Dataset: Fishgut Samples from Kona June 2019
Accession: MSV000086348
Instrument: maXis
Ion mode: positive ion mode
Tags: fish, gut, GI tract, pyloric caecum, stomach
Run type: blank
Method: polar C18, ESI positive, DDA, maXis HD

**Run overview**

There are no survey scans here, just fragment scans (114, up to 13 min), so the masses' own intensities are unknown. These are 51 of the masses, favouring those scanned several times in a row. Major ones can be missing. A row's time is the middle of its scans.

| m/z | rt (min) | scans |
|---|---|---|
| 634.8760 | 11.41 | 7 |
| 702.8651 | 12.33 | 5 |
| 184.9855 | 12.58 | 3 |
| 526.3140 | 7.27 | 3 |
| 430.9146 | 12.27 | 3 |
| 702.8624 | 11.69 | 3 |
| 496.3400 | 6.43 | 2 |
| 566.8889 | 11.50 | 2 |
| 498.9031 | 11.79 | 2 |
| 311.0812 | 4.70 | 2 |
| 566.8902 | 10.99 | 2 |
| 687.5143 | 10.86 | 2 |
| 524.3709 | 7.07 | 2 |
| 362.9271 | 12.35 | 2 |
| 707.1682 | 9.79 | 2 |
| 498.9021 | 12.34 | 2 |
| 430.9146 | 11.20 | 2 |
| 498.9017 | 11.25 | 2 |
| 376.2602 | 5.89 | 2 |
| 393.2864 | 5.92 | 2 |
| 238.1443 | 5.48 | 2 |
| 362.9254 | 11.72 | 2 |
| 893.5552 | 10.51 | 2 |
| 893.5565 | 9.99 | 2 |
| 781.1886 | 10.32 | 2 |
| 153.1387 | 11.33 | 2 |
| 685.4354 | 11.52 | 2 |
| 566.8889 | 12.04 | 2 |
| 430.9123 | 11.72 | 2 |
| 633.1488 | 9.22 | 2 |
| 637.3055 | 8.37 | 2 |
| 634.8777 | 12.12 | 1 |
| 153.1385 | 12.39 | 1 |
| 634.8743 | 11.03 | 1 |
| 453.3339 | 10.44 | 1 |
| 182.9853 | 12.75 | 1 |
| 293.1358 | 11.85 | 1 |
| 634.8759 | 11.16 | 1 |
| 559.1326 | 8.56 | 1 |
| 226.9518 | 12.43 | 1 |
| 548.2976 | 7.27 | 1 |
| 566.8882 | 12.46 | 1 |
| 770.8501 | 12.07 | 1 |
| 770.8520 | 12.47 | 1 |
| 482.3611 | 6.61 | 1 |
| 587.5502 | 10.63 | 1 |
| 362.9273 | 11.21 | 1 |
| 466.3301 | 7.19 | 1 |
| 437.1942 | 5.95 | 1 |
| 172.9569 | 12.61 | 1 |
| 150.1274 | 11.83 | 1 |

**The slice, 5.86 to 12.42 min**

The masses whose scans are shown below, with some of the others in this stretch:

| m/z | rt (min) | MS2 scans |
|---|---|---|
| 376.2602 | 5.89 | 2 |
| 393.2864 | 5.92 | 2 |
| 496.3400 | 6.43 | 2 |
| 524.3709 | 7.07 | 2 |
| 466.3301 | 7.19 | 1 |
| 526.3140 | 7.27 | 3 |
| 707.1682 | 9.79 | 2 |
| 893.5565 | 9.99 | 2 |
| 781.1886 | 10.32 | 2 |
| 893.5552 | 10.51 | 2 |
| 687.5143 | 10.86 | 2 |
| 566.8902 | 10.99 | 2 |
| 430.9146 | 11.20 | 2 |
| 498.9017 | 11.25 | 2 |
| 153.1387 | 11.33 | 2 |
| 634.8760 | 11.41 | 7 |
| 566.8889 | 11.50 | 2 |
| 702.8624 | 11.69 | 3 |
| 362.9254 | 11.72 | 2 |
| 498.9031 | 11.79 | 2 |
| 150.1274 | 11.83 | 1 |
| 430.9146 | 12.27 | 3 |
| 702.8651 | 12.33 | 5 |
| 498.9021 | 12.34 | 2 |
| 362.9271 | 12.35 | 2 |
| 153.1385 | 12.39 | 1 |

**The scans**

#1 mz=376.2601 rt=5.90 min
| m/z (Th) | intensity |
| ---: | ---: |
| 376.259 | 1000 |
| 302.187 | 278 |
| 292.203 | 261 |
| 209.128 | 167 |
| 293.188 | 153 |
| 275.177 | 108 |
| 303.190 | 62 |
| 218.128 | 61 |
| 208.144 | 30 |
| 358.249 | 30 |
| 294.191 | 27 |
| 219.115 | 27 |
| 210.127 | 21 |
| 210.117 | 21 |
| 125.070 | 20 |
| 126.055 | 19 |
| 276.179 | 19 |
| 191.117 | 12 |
The ion is C21H34N3O3+. Estimated probability 0.94.

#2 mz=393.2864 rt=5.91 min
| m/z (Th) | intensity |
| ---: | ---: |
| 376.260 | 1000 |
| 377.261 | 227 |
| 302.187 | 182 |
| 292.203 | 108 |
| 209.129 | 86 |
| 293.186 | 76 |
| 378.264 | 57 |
Tentatively CC(C)(C)C(=O)Nc1cc(NC(=O)C(C)(C)C)cc(NC(=O)C(C)(C)C)c1 (C21H33N3O3, [M+NH4]+). Estimated probability 0.67. Likely class: Benzene and substituted derivatives.
Candidates for C21H33N3O3 [M+NH4]+, with the chance of each:
  CC(C)(C)C(=O)Nc1cc(NC(=O)C(C)(C)C)cc(NC(=O)C(C)(C)C)c1 (0.67)
  N-[3,5-bis(2-methylbutanoylamino)phenyl]-2-methylbutanamide, CCC(C)C(=O)Nc1cc(NC(=O)C(C)CC)cc(NC(=O)C(C)CC)c1 (0.05)
  not listed (0.28)

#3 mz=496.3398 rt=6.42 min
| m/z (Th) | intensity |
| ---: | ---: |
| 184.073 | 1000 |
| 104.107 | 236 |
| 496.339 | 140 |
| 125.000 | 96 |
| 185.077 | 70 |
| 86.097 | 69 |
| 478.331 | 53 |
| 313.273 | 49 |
Level 3: LPC 16:0 | C24H50NO7P | [M+H]+.

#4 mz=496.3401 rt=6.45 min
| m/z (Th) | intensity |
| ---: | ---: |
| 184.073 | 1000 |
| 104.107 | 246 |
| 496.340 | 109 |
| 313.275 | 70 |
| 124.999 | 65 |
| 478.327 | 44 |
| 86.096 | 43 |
Assigned ions: 313.275 C19H37O3+, 184.073 C5H15NO4P+, 124.999 C2H6O4P+, 104.107 C5H14NO+, 86.096 C5H12N+. Level 3: LPC 16:0 | C24H50NO7P | [M+H]+.

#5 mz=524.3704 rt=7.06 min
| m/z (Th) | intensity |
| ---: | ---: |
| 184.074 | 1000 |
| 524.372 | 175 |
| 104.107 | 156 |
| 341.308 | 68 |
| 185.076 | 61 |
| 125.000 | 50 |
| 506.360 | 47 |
Fragments: 506.360 C26H53NO6P+, 184.074 C5H15NO4P+, 125.000 C2H6O4P+, 104.107 C5H14NO+. Lipid: LPC 18:0 (C26H54NO7P, [M+H]+). Branching and the place of the chain on the backbone are not determined.

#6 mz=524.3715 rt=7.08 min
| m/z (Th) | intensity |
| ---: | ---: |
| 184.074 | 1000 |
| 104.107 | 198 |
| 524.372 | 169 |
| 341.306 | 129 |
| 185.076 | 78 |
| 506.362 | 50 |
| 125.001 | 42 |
Level 3: LPC 18:0 | C26H54NO7P | [M+H]+.

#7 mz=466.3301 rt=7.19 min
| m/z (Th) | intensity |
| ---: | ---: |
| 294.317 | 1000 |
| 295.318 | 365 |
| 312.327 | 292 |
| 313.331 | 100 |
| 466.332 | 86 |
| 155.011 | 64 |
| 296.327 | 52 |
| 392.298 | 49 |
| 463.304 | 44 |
Likely formula C23H48NO6P ([M+H]+, ion C23H49NO6P+). Estimated probability 0.98.
Candidates for C23H48NO6P [M+H]+, with the chance of each:
  CCCCCCCCC=CCCCCCCCCNCCOP(=O)(O)OCC(O)CO (in silico) (0.09)
  not listed (0.91)

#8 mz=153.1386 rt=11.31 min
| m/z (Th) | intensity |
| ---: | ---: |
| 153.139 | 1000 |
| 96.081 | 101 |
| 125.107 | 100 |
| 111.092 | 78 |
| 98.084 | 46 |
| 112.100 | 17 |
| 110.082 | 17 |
Fragments: 125.107 C7H13N2+, 111.092 C6H11N2+, 96.081 C6H10N+. The ion is C9H17N2+. Estimated probability 1.00. Likely class: Azepanes.

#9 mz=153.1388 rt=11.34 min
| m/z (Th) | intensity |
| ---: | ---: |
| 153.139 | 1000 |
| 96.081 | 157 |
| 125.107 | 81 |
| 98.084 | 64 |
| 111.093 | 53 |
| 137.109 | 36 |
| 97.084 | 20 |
The ion is C9H17N2+. Estimated probability 1.00. Likely class: Azepanes.

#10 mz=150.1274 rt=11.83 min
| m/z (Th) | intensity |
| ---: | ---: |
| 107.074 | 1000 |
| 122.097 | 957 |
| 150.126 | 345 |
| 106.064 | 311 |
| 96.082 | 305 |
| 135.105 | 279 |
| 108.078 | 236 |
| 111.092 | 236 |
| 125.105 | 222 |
The ion is C10H16N+. Estimated probability 1.00.

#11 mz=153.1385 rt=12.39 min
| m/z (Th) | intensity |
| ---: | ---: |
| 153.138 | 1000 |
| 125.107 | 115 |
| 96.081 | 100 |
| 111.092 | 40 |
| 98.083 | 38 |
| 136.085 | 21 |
Peaks explained: 125.107 C7H13N2+, 111.092 C6H11N2+, 96.081 C6H10N+. The ion is C9H17N2+. Estimated probability 1.00.

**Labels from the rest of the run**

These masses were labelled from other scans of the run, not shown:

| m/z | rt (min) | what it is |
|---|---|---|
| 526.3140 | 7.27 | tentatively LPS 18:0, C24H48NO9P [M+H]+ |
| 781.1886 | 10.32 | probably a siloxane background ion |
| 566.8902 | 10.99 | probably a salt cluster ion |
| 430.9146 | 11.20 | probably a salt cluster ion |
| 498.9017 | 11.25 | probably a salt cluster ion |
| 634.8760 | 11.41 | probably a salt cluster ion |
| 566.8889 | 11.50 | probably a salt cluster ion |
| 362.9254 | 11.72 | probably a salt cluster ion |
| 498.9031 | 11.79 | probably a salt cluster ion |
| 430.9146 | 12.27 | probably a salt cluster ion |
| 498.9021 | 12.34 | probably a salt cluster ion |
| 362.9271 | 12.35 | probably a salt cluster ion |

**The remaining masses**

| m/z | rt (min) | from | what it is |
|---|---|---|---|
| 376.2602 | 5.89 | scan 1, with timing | probably [M+H]+ of the molecule that gives 393.2864 (C21H33N3O3), usually a lab contaminant |
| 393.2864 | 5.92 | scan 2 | tentatively CC(C)(C)C(=O)Nc1cc(NC(=O)C(C)(C)C)cc(NC(=O)C(C)(C)C)c1, C21H33N3O3 [M+NH4]+, usually a lab contaminant |
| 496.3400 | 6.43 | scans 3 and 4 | LPC 16:0, C24H50NO7P [M+H]+ |
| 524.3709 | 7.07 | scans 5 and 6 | LPC 18:0, C26H54NO7P [M+H]+ |
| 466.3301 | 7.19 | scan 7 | probably C23H48NO6P [M+H]+ |
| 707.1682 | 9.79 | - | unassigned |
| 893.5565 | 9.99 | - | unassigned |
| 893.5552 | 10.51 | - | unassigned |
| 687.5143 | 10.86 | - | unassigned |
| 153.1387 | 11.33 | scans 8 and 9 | C9H17N2+ |
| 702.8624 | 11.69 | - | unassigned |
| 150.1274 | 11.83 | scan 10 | C10H16N+ |
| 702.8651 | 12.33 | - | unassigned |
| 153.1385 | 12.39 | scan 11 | C9H17N2+ |

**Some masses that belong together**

- At 5.92 min, 2 masses probably come from one molecule, tentatively CC(C)(C)C(=O)Nc1cc(NC(=O)C(C)(C)C)cc(NC(=O)C(C)(C)C)c1 (C21H33N3O3), usually a lab contaminant: 393.2864 [M+NH4]+ and 376.2602 [M+H]+.